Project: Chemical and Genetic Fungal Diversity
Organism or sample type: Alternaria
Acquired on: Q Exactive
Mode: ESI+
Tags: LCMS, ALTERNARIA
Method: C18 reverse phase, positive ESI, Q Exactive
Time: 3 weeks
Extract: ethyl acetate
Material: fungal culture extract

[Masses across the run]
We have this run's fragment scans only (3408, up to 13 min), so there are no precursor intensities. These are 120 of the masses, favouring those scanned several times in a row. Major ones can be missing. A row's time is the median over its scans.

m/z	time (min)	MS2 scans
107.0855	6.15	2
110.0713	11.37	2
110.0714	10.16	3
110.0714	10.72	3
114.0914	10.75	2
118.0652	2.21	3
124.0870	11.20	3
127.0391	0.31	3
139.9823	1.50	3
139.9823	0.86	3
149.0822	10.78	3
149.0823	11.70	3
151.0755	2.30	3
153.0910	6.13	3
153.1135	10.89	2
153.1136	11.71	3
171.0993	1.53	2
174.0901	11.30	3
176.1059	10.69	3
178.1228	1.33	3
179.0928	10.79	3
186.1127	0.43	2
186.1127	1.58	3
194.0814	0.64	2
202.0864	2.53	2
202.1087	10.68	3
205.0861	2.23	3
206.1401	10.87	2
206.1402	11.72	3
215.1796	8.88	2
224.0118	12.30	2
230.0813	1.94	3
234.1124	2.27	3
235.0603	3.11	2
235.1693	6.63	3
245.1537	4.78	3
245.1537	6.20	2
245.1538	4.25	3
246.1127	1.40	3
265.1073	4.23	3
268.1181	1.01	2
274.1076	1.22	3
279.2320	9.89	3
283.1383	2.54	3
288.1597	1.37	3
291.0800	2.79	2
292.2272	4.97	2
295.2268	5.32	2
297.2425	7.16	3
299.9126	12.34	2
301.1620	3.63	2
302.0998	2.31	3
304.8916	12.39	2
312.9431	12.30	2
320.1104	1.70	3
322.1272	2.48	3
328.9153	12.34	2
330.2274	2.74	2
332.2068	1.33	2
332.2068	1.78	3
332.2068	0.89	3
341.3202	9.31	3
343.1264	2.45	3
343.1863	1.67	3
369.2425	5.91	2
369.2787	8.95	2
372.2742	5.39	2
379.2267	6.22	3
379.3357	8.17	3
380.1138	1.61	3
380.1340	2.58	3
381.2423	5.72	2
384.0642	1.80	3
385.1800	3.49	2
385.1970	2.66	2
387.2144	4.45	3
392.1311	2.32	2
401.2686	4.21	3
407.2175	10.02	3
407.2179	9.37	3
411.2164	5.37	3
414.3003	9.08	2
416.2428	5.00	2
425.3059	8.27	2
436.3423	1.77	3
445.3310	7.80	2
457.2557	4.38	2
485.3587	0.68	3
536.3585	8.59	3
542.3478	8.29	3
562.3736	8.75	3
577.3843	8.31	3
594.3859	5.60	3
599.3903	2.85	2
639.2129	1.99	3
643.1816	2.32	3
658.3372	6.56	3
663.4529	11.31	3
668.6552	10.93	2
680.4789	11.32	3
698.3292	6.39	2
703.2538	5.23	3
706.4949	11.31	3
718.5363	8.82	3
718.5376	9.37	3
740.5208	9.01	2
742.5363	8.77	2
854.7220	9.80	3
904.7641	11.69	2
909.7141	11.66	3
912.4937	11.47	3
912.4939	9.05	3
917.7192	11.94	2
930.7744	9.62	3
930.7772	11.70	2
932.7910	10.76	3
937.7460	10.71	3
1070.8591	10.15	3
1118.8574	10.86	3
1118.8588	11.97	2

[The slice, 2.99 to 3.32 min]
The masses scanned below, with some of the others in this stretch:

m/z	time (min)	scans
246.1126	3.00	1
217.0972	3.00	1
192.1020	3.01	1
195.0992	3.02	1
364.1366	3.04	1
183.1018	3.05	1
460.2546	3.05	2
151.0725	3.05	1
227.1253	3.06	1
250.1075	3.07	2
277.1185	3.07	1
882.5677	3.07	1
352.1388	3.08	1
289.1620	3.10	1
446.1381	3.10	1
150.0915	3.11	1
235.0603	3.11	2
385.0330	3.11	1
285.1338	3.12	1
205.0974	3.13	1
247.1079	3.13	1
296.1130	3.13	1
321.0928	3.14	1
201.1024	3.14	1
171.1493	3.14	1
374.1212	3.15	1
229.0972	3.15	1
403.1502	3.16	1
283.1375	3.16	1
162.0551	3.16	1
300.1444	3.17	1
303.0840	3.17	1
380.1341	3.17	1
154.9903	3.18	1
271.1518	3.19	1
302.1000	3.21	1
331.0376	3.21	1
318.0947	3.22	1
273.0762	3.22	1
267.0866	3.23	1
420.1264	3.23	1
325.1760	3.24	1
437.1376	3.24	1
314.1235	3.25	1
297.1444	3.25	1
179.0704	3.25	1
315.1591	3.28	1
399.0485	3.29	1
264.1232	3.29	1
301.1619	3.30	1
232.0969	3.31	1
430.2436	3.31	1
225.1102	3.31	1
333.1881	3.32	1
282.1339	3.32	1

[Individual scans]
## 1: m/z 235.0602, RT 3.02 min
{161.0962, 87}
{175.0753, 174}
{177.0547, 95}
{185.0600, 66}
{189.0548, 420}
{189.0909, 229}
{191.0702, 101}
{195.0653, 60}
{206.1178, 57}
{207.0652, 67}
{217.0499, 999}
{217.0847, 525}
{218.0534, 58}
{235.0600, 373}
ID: Composition C12H11O5+; not identified further. (p = 1.00)

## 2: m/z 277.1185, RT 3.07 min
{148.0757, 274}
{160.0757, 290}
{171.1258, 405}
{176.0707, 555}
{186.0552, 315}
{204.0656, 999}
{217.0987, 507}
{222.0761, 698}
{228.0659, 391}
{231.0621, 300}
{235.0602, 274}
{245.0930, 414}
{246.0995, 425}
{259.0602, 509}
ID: Neutral losses: CH4O to 245.0930, C3H9NO2 to 186.0552, C5H7NO3 to 148.0757. Assigned ions: 222.0761 C11H12NO4+, 204.0656 C11H10NO3+. C14H17N2O4+; most likely C14H16N2O4 as [M+H]+. No structure assigned. (p = 0.75)

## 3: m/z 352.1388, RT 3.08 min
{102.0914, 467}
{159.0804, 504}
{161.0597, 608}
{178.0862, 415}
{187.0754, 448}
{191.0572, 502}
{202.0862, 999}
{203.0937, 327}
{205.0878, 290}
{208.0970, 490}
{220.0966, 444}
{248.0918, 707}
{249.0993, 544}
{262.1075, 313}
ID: Peaks explained: 248.0918 C13H14NO4+, 202.0862 C12H12NO2+. C17H22NO7+; most likely C17H21NO7 as [M+H]+. No structure assigned. (p = 0.86)

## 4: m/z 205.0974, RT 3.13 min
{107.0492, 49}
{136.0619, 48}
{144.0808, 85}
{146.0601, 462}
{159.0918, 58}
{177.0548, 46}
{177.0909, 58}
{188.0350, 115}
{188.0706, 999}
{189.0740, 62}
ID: Assigned product ions: 188.0706 C11H10NO2+, 146.0601 C9H8NO+. Level 3: C11H12N2O2 | [M+H]+ | Tryptophan or isomer | NC(Cc1c[nH]c2ccccc12)C(=O)O Alternative with the same formula: O=C(O)CNCc1c[nH]c2ccccc12. Compound class: Indoles and derivatives.

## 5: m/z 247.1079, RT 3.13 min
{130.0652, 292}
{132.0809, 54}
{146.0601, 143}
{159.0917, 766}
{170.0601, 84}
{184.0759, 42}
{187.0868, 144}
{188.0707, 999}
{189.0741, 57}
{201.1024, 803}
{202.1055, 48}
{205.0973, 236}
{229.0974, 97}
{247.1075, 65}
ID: Assigned ions: 201.1024 C12H13N2O+, 188.0707 C11H10NO2+, 159.0917 C10H11N2+. Neutral formula C13H14N2O3 ([M+H]+); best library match N-Acetyltryptophan, SMILES CC(=O)NC(Cc1c[nH]c2ccccc12)C(=O)O. Belongs to Organic acids and derivatives > Carboxylic acids and derivatives.

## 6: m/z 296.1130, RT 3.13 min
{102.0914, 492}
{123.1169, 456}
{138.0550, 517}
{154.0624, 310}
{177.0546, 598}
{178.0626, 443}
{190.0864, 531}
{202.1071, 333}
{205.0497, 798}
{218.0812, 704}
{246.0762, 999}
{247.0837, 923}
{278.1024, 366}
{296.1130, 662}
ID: Assigned product ions: 246.0762 C13H12NO4+, 218.0812 C12H12NO3+, 205.0497 C11H9O4+. C14H18NO6+; most likely C14H17NO6 as [M+H]+. No structure assigned. (p = 0.84)

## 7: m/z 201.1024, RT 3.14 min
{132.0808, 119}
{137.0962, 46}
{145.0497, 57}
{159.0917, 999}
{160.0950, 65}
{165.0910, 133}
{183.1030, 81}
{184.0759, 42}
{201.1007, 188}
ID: Assigned product ions: 184.0759 C12H10NO+, 159.0917 C10H11N2+, 132.0808 C9H10N+. Composition C12H13N2O+; not identified further. May be an in-source fragment. (p = 0.99)

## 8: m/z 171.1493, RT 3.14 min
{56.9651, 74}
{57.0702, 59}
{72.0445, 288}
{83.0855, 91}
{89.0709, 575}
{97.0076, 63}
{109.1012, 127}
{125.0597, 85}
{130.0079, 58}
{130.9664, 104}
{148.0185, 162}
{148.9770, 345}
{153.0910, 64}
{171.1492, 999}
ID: Fragment formulas: 89.0709 C3H9N2O+, 72.0445 C3H6NO+. C9H19N2O+; most likely C9H18N2O as [M+H]+. No structure assigned. (p = 0.85)

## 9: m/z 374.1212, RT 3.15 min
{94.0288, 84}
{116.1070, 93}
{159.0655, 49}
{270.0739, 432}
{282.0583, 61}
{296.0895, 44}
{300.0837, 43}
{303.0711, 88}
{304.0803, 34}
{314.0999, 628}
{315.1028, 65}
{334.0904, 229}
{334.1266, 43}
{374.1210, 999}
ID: Appears at about the same time as scan 3, and together they fit one molecule, C17H21NO7, as [M+H]+ there and [M+Na]+ here. Going by this scan only: Neutral losses: C2H4O2 to 314.0999. Low-mass fragments fit 159.0655 C7H11O4+, 116.1070 C6H14NO+, 94.0288 C5H4NO+. Candidate ion formulas, none certain: C17H21NNaO7+, score 0.32.

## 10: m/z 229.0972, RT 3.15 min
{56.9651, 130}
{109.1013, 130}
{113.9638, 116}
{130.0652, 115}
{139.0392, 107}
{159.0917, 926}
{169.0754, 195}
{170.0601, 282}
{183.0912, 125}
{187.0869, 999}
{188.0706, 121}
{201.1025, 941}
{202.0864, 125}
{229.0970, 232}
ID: Elutes with scan 5, and together they fit one molecule, C13H14N2O3, as [M+H]+ there and [M+H-H2O]+ here. So this ion is probably C13H13N2O2+.

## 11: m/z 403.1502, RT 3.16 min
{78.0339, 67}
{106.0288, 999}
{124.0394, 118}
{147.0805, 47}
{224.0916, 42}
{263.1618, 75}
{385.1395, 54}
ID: C20H23N2O7+; most likely C20H22N2O7 as [M+H]+. No structure assigned. This scan alone may not settle the call. (p = 0.85)

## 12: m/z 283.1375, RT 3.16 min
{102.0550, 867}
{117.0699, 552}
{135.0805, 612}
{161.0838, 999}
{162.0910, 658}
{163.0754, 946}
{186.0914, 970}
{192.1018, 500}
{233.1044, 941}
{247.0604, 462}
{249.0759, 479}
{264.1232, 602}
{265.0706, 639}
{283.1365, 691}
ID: Low-mass fragments fit 135.0805 C9H11O+, 117.0699 C9H9+, 102.0550 C4H8NO2+.

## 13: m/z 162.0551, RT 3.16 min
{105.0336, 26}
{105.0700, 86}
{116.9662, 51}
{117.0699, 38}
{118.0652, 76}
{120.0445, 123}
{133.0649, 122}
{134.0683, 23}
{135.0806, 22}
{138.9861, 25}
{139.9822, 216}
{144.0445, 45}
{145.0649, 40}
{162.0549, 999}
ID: Neutral losses: H2O to 144.0445, C2H2O to 120.0445, CO2 to 118.0652. Assigned ions: 144.0445 C9H6NO+, 120.0445 C7H6NO+, 118.0652 C8H8N+, 105.0336 C7H5O+. C9H8NO2+; most likely C9H7NO2 as [M+H]+. No structure assigned.

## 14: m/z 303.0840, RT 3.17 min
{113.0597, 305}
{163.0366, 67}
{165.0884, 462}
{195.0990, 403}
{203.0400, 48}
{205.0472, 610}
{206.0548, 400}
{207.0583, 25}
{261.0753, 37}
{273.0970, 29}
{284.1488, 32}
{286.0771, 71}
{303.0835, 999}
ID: Fragments: 261.0753 C14H13O5+, 205.0472 C9H10NaO4+, 163.0366 C7H8NaO3+, 113.0597 C6H9O2+. C14H16NaO6+; most likely C14H16O6 as [M+Na]+. No structure assigned. (p = 0.95)

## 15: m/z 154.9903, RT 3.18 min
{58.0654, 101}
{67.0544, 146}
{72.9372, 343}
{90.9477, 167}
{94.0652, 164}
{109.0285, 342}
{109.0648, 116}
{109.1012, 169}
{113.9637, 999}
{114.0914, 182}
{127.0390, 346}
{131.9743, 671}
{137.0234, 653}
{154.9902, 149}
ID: Likely iron adduct ion: FeC4H7N2O+. (p = 0.93)

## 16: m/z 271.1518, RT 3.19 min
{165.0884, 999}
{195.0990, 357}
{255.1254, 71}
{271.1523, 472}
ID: Best ion formula, uncertain: C10H19N6O3+. Another ion of the same compound would help confirm this. (p = 0.76)

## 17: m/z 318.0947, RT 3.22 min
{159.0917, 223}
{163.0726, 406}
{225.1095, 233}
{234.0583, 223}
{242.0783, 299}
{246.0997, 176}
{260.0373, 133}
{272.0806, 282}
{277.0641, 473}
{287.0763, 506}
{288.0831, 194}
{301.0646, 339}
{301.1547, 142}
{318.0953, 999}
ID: Neutral losses: CH2O to 288.0831. Fragment formulas: 242.0783 C12H13NNaO3+, 163.0726 C8H12NaO2+. C14H17NNaO6+; most likely C14H17NO6 as [M+Na]+. No structure assigned.

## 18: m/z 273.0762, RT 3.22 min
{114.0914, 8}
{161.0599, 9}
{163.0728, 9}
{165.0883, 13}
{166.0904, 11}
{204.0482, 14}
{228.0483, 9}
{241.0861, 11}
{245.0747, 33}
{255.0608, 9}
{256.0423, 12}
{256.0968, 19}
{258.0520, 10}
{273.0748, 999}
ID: Low-mass fragments fit 114.0914 C6H12NO+.

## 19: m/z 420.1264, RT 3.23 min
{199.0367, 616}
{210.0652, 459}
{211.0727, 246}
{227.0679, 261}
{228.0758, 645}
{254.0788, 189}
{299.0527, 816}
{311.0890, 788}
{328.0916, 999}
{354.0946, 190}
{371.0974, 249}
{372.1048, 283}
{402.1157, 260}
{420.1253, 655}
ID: Neutral losses: H2O to 402.1157. Candidate ion formulas, none certain: C18H23NNaO9+, score 0.65; C13H27NO12P+, score 0.21; C15H27KNO10+, score 0.09. If right, neutral C18H23NO9, [M+Na]+.

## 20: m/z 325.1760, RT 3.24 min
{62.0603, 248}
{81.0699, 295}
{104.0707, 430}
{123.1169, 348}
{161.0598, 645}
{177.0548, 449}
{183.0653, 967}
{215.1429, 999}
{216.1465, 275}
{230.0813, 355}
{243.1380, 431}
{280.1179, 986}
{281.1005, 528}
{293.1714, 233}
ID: Neutral losses: C2H7N to 280.1179. Best ion formula, uncertain: C16H25N2O5+. This scan alone may not settle the call. (p = 0.77)

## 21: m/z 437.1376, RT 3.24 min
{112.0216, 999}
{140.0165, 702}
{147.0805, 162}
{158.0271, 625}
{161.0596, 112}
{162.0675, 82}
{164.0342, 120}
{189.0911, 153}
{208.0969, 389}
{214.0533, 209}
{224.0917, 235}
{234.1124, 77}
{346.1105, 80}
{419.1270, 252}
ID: Neutral losses: H2O to 419.1270. Candidate ion formulas, none certain: C20H25N2O7S+, score 0.84. If right, neutral C20H24N2O7S, [M+H]+. If C20H25N2O7S+: assigned product ions: 419.1270 C20H23N2O6S+, 224.0917 C11H14NO4+, 208.0969 C11H14NO3+, 158.0271 C6H8NO2S+, 140.0165 C6H6NOS+, 112.0216 C5H6NS+.

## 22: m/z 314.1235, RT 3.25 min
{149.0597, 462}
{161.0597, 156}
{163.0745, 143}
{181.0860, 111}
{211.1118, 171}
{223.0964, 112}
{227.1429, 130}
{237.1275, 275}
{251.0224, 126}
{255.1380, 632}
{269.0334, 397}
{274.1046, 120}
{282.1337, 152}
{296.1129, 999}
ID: Neutral losses: H2O to 296.1129. Assigned product ions: 296.1129 C14H18NO6+, 161.0597 C10H9O2+, 149.0597 C9H9O2+. Best ion formula, uncertain: C14H20NO7+. (p = 0.83)

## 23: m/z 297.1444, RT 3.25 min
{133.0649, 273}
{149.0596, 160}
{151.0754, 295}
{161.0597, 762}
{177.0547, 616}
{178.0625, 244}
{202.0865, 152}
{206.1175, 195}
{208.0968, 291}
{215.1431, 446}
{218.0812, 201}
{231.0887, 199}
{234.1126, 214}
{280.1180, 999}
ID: Fragment formulas: 280.1180 C14H18NO5+, 208.0968 C11H14NO3+, 177.0547 C10H9O3+, 161.0597 C10H9O2+, 151.0754 C9H11O2+, 133.0649 C9H9O+. Composition C14H21N2O5+; not identified further. (p = 1.00)

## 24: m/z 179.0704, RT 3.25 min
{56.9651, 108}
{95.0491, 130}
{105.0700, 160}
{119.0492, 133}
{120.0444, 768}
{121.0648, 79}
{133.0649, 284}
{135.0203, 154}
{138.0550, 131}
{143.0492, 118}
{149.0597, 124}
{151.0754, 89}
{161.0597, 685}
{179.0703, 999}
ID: Neutral losses: H2O to 161.0597, CH2O2 to 133.0649, C2H4O2 to 119.0492, C2H2O3 to 105.0700. Assigned product ions: 161.0597 C10H9O2+, 149.0597 C9H9O2+, 133.0649 C9H9O+, 119.0492 C8H7O+, 105.0700 C8H9+, 95.0491 C6H7O+. C10H11O3+; most likely C10H10O3 as [M+H]+. No structure assigned. (p = 0.86)

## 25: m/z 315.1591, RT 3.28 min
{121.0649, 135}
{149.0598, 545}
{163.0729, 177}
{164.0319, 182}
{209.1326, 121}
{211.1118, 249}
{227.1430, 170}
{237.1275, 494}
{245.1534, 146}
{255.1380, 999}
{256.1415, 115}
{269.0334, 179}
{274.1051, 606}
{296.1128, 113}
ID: Neutral losses: C2H4O2 to 255.1380. Assigned ions: 255.1380 C17H19O2+, 149.0598 C9H9O2+. C19H23O4+; most likely C19H22O4 as [M+H]+. No structure assigned. (p = 0.71).
Structure candidates for C19H22O4 [M+H]+, most likely first: Oxeglitazar, COc1ccc2c(c1)C(C=CC(C)=CC(=O)O)=CC(C)(C)CO2 0.15; COC(=O)C1c2c(ccc(O)c2C)C2CCC3(C)CC21CC3=O 0.14; C=C1CC23CC1(O)CCC2c1ccc(O)c(C)c1C3C(=O)OC 0.05; COC(=O)C1(C)CCCC2(C)C1=CC(=O)c1ccc(OC)cc12 0.04; something else 0.62

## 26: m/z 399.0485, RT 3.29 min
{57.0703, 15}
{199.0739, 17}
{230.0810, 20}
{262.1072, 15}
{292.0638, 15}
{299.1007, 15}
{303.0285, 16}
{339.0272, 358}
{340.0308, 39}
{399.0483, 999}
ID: Neutral losses: C2H4O2 to 339.0272. C15H18Cl2N2NaO5+; most likely C15H18Cl2N2O5 as [M+Na]+. No structure assigned. Another ion of the same compound would help confirm this. (p = 0.71)

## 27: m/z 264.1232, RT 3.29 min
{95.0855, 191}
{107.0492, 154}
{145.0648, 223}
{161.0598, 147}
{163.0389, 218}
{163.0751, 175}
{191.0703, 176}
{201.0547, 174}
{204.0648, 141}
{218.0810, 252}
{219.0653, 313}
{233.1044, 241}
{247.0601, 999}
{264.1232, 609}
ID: Neutral losses: C2H7N to 219.0653, C2H6O to 218.0810. Composition C14H18NO4+; not identified further. (p = 0.94)

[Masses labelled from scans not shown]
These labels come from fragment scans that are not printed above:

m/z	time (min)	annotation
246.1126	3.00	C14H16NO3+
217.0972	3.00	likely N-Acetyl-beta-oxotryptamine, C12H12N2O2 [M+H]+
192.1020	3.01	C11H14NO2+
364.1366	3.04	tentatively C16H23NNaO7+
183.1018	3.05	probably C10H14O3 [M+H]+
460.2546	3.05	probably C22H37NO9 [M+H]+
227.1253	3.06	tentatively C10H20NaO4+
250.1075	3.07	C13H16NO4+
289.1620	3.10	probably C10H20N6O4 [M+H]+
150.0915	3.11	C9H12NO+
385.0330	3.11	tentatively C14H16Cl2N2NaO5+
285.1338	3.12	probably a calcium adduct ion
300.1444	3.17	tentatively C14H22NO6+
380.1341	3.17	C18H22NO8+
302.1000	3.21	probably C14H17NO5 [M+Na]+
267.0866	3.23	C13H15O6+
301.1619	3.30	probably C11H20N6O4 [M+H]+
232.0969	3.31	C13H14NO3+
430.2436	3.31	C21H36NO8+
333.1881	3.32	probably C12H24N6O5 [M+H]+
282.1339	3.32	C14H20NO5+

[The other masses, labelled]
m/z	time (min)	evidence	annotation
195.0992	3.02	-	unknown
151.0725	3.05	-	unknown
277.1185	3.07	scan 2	probably C14H16N2O4 [M+H]+
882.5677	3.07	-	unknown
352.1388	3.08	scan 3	probably C17H21NO7 [M+H]+
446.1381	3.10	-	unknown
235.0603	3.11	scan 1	C12H11O5+
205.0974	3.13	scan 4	tentatively Tryptophan or an isomer, C11H12N2O2 [M+H]+
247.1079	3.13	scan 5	putatively N-Acetyltryptophan, C13H14N2O3 [M+H]+
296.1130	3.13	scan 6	probably C14H17NO6 [M+H]+
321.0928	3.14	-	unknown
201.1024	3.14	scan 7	C12H13N2O+
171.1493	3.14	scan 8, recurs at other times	probably C9H18N2O [M+H]+ (perhaps background, or a peak's tail)
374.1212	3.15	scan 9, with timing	probably [M+Na]+ of the molecule that gives 352.1388 (C17H21NO7)
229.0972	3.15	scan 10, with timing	probably [M+H-H2O]+ of the molecule that gives 247.1079 (putatively N-Acetyltryptophan)
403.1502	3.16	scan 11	probably C20H22N2O7 [M+H]+
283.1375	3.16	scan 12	unknown
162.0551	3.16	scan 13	probably C9H7NO2 [M+H]+
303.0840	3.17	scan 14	probably C14H16O6 [M+Na]+
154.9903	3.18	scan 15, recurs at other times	probably an iron adduct ion (perhaps background, or a peak's tail)
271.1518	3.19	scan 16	tentatively C10H19N6O3+
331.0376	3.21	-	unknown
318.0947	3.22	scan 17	probably C14H17NO6 [M+Na]+
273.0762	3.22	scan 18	unknown
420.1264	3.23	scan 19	unknown
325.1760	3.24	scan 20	tentatively C16H25N2O5+
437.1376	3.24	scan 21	unknown
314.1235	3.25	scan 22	tentatively C14H20NO7+
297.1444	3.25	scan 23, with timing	probably [M+NH4]+ of the molecule that gives 302.1000 (C14H17NO5)
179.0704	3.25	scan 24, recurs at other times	probably C10H10O3 [M+H]+ (perhaps background, or a peak's tail)
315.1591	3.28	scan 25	probably C19H22O4 [M+H]+
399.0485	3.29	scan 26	probably C15H18Cl2N2O5 [M+Na]+
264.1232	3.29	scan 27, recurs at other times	C14H18NO4+ (perhaps background, or a peak's tail)
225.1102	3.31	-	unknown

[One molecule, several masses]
- At 3.08 min, 2 masses probably come from one molecule, C17H21NO7: 352.1388 [M+H]+ and 374.1212 [M+Na]+.
- At 3.13 min, 2 masses probably come from one molecule, putatively N-Acetyltryptophan (C13H14N2O3): 247.1079 [M+H]+ and 229.0972 [M+H-H2O]+.
- At 3.21 min, 2 masses probably come from one molecule, C14H17NO5: 302.1000 [M+Na]+ and 297.1444 [M+NH4]+.